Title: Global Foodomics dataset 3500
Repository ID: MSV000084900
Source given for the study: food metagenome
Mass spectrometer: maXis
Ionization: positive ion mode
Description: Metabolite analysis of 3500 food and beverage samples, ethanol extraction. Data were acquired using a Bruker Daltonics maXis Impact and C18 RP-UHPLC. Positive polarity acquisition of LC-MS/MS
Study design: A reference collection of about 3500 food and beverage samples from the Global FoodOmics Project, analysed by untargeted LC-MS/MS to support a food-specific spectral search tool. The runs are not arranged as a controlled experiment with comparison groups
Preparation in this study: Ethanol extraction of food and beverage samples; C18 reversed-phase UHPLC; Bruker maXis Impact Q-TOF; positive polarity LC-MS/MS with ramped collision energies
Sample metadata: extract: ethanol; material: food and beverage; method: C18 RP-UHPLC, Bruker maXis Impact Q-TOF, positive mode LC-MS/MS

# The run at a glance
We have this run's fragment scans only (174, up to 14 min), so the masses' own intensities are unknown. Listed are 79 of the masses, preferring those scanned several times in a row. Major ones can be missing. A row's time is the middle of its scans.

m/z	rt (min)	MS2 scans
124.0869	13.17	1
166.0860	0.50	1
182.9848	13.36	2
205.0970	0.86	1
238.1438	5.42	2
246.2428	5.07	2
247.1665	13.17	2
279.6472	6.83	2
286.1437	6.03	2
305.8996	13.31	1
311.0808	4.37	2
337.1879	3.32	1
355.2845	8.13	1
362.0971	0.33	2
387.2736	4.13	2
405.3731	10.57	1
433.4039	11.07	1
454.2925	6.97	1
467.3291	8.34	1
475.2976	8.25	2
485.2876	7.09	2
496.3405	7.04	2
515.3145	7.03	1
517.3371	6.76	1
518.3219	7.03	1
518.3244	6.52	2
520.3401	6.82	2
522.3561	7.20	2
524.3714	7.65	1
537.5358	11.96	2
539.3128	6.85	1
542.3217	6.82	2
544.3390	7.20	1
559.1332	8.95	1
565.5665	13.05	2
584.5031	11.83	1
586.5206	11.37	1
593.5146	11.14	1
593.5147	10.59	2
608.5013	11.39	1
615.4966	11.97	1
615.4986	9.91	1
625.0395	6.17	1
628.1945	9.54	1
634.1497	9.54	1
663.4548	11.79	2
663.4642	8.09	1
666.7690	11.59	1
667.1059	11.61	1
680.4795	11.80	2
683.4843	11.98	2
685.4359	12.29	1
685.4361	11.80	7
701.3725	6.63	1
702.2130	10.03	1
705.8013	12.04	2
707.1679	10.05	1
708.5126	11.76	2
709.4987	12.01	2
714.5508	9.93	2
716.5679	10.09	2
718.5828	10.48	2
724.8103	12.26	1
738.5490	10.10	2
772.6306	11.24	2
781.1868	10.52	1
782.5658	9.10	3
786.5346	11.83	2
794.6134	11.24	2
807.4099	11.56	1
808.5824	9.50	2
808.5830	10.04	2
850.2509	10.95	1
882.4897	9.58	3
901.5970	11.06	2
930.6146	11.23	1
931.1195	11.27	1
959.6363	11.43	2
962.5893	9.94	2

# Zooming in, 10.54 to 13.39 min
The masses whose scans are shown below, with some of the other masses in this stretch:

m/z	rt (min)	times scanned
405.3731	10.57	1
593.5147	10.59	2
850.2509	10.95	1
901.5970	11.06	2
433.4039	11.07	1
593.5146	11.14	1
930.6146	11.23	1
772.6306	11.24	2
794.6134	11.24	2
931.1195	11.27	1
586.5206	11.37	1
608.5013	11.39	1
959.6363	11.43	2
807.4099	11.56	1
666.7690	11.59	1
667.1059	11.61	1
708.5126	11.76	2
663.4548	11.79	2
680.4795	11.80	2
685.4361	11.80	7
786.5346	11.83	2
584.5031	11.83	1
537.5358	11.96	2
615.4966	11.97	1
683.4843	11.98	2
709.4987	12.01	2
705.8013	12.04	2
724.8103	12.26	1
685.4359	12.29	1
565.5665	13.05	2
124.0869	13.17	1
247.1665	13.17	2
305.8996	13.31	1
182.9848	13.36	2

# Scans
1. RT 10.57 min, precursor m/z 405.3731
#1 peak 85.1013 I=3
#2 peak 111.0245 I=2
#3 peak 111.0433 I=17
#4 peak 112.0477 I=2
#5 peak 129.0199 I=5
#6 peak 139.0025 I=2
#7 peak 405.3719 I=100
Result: [M+H]+ of C27H48O2; a weak lead is 5-henicosylbenzene-1,3-diol, CCCCCCCCCCCCCCCCCCCCCc1cc(O)cc(O)c1 or something close to it. Confidence 0.69.
Ranked candidates for C27H48O2 [M+H]+: 5-henicosylbenzene-1,3-diol, CCCCCCCCCCCCCCCCCCCCCc1cc(O)cc(O)c1 (0.38) | 4-henicosoxyphenol, CCCCCCCCCCCCCCCCCCCCCOc1ccc(O)cc1 (0.07) | 2-henicosylbenzene-1,3-diol, CCCCCCCCCCCCCCCCCCCCCc1c(O)cccc1O (0.05) | 3-henicosoxyphenol, CCCCCCCCCCCCCCCCCCCCCOc1cccc(O)c1 (0.04) | not listed (0.46)

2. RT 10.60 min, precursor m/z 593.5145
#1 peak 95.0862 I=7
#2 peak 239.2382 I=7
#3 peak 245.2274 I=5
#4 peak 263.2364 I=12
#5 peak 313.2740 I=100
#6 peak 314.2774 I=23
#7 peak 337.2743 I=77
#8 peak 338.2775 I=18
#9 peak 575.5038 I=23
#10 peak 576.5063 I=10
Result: Neutral losses: H2O to 575.5038. Ion formula probably C37H69O5+.

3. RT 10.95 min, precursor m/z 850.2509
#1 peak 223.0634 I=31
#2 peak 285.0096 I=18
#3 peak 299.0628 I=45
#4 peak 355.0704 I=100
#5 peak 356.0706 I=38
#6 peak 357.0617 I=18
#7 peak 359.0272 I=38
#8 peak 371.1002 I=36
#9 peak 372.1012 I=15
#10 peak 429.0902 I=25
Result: Likely siloxane background ion. Confidence 0.95.

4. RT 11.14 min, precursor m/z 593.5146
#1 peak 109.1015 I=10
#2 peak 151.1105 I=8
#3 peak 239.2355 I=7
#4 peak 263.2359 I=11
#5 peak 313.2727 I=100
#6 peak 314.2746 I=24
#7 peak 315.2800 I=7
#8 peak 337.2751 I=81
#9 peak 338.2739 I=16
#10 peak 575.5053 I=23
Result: Neutral losses: H2O to 575.5053. Peaks explained: 337.2751 C21H37O3+, 313.2727 C19H37O3+. Ion formula probably C37H69O5+.

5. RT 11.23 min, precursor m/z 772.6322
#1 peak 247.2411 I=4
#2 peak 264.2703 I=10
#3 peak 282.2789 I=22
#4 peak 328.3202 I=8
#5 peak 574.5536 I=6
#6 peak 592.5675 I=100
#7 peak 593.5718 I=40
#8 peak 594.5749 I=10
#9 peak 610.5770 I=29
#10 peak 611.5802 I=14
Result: Neutral losses: C6H10O5 to 610.5770, C6H12O6 to 592.5675. Assigned product ions: 610.5770 C38H76NO4+, 592.5675 C38H74NO3+, 328.3202 C20H42NO2+, 282.2789 C18H36NO+. Likely formula C44H85NO9 ([M+H]+, ion C44H86NO9+). Confidence 0.99. Class: Sphingolipids.

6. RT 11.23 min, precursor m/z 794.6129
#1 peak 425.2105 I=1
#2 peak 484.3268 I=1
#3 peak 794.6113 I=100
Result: Appears at about the same time as scan 5, and the two masses fit one molecule, C44H85NO9, as [M+H]+ there and [M+Na]+ here. A weak lead: HexCer 38:1;O3, C44H85NO9, [M+Na]+. This ion alone may not settle the call. Confidence 0.92.

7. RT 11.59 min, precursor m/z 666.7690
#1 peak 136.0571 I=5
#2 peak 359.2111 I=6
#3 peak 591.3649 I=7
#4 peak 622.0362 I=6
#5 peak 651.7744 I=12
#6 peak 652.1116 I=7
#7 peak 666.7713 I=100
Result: Likely inorganic or metal-containing ion. This scan alone may not settle the call. Confidence 0.66.

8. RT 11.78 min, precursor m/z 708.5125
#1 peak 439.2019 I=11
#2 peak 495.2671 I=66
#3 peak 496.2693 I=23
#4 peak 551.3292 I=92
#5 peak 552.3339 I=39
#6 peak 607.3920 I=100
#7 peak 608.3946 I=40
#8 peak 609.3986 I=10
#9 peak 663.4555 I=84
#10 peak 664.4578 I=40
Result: Neutral losses: C2H7N to 663.4555. Tentative formulas, best first: C44H71NO4P+, score 0.09. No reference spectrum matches.

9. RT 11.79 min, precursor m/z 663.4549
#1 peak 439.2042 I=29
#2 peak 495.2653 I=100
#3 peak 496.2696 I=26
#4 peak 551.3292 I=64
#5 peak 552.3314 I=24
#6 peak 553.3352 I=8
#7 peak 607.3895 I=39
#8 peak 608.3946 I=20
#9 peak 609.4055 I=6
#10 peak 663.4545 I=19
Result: Neutral losses: C4H8 (butene) to 607.3895. Putatively Tris(2,4-di-tert-butylphenyl)phosphate (C42H63O4P, [M+H]+): CC(C)(C)c1ccc(OP(=O)(Oc2ccc(C(C)(C)C)cc2C(C)(C)C)Oc2ccc(C(C)(C)C)cc2C(C)(C)C)c(C(C)(C)C)c1

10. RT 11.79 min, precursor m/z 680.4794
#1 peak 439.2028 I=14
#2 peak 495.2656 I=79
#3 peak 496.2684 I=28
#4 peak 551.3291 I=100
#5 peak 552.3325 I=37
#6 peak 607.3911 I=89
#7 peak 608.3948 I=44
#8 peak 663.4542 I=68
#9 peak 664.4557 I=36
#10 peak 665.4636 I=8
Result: Appears at about the same time as scan 9, and together they fit one molecule, C42H63O4P, as [M+H]+ there and [M+NH4]+ here. Neutral losses: NH3 to 663.4542. Assigned ions: 607.3911 C38H56O4P+, 551.3291 C34H48O4P+. Likely Tris(2,4-di-tert-butylphenyl)phosphate, CC(C)(C)c1ccc(OP(=O)(Oc2ccc(C(C)(C)C)cc2C(C)(C)C)Oc2ccc(C(C)(C)C)cc2C(C)(C)C)c(C(C)(C)C)c1 (C42H63O4P, [M+NH4]+). Confidence 0.80.
Ranked candidates for C42H63O4P [M+NH4]+: Tris(2,4-di-tert-butylphenyl)phosphate, CC(C)(C)c1ccc(OP(=O)(Oc2ccc(C(C)(C)C)cc2C(C)(C)C)Oc2ccc(C(C)(C)C)cc2C(C)(C)C)c(C(C)(C)C)c1 (0.80) | not listed (0.20)

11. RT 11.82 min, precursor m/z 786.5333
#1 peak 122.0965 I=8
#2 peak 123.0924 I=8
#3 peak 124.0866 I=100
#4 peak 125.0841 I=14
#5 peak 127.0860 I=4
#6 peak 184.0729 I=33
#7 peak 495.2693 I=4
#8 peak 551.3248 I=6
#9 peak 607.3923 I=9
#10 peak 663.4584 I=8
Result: Low-mass fragments fit 124.0866 C6H10N3+, 123.0924 C7H11N2+, 122.0965 C8H12N+. No formula scored well. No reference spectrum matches.

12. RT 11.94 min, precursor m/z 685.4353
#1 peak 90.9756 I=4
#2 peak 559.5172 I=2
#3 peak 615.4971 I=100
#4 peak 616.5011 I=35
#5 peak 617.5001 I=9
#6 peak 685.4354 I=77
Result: Comes out with scan 9, and together they fit one molecule, C42H63O4P, as [M+H]+ there and [M+Na]+ here. That would make the ion C42H63NaO4P+.

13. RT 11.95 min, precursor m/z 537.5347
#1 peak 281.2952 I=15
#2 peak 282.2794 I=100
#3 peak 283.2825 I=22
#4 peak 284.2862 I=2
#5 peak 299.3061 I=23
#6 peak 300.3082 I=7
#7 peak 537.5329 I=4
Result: Assigned ions: 299.3061 C18H39N2O+, 282.2794 C18H36NO+, 281.2952 C18H37N2+. [M+H]+ of C34H68N2O2; a weak lead is N-[2-(hexadecanoylamino)ethyl]hexadecanamide, CCCCCCCCCCCCCCCC(=O)NCCNC(=O)CCCCCCCCCCCCCCC or something close to it. Confidence 0.68.

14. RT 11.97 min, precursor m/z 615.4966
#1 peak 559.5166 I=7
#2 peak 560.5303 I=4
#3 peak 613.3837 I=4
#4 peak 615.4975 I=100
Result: Ion formula probably C37H68NaO5+. This scan alone may not settle the call.

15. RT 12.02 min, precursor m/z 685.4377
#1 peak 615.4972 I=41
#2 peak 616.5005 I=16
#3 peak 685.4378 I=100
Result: This mass peaks at the same time as that of scan 9, and the two masses fit one molecule, C42H63O4P, as [M+H]+ there and [M+Na]+ here. So this ion is probably C42H63NaO4P+.

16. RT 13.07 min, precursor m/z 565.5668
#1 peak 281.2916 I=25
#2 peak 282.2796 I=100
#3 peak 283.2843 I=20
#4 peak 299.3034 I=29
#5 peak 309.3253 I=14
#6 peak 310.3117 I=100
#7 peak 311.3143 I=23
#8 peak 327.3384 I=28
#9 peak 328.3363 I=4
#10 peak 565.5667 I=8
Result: Assigned ions: 310.3117 C20H40NO+, 282.2796 C18H36NO+. [M+H]+ of C36H72N2O2; a weak lead is N-[2-(hexadecanoylamino)ethyl]octadecanamide, CCCCCCCCCCCCCCCCCC(=O)NCCNC(=O)CCCCCCCCCCCCCCC or something close to it. Confidence 0.56.

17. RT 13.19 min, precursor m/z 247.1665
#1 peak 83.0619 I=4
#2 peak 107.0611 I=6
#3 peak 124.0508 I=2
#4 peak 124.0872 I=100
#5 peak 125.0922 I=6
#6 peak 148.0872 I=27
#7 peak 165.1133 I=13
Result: Ion formula probably C12H19N6+. Confidence 0.74.

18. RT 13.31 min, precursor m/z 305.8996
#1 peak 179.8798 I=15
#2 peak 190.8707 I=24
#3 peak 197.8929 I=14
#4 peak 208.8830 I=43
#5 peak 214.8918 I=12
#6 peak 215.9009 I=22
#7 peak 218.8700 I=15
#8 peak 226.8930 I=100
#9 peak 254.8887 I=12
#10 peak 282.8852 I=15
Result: Likely inorganic or metal-containing ion. Confidence 0.80.

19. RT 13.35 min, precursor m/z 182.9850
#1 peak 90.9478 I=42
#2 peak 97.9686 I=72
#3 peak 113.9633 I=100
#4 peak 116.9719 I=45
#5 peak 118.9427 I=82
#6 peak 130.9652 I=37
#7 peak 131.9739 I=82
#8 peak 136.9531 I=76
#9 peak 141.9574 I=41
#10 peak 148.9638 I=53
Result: Likely inorganic or metal-containing ion. Confidence 0.80.

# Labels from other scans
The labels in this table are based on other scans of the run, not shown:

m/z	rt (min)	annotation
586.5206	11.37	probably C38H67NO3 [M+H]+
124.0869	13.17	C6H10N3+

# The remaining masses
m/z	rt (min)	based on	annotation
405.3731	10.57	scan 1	tentatively 5-henicosylbenzene-1,3-diol or an isomer, C27H48O2 [M+H]+
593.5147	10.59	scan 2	tentatively C37H69O5+
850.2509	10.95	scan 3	probably a siloxane background ion
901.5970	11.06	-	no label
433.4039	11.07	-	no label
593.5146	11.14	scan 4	tentatively C37H69O5+
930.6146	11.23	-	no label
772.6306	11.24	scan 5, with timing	probably [M+H]+ of the molecule that gives 794.6134 (tentatively HexCer 38:1;O3)
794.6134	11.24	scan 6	tentatively HexCer 38:1;O3, C44H85NO9 [M+Na]+
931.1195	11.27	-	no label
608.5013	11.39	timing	probably [M+Na]+ of the molecule that gives 586.5206 (C38H67NO3)
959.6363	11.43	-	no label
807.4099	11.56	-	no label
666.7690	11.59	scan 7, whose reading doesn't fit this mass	no label
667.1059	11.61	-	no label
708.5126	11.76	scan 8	no label
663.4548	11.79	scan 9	putatively Tris(2,4-di-tert-butylphenyl)phosphate, C42H63O4P [M+H]+, usually a lab contaminant
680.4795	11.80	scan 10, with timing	probably [M+NH4]+ of the molecule that gives 663.4548 (putatively Tris(2,4-di-tert-butylphenyl)phosphate), usually a lab contaminant
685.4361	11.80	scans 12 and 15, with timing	probably [M+Na]+ of the molecule that gives 663.4548 (putatively Tris(2,4-di-tert-butylphenyl)phosphate), usually a lab contaminant
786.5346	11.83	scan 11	no label
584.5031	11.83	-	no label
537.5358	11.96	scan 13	tentatively N-[2-(hexadecanoylamino)ethyl]hexadecanamide or an isomer, C34H68N2O2 [M+H]+, usually a lab contaminant
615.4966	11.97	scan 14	tentatively C37H68NaO5+
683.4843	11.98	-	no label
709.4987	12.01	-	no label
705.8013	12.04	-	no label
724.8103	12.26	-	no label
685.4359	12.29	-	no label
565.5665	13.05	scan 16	tentatively N-[2-(hexadecanoylamino)ethyl]octadecanamide or an isomer, C36H72N2O2 [M+H]+, usually a lab contaminant
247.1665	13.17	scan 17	tentatively C12H19N6+
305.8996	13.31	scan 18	probably an inorganic or metal-containing ion
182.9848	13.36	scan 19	probably an inorganic or metal-containing ion

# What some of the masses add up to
- At 11.24 min, 2 masses probably come from one molecule, tentatively HexCer 38:1;O3 (C44H85NO9): 794.6134 [M+Na]+ and 772.6306 [M+H]+.
- At 11.37 min, 2 masses probably come from one molecule, C38H67NO3: 586.5206 [M+H]+ and 608.5013 [M+Na]+.
- At 11.79 min, 3 masses probably come from one molecule, putatively Tris(2,4-di-tert-butylphenyl)phosphate (C42H63O4P), usually a lab contaminant: 663.4548 [M+H]+, 685.4361 [M+Na]+ and 680.4795 [M+NH4]+.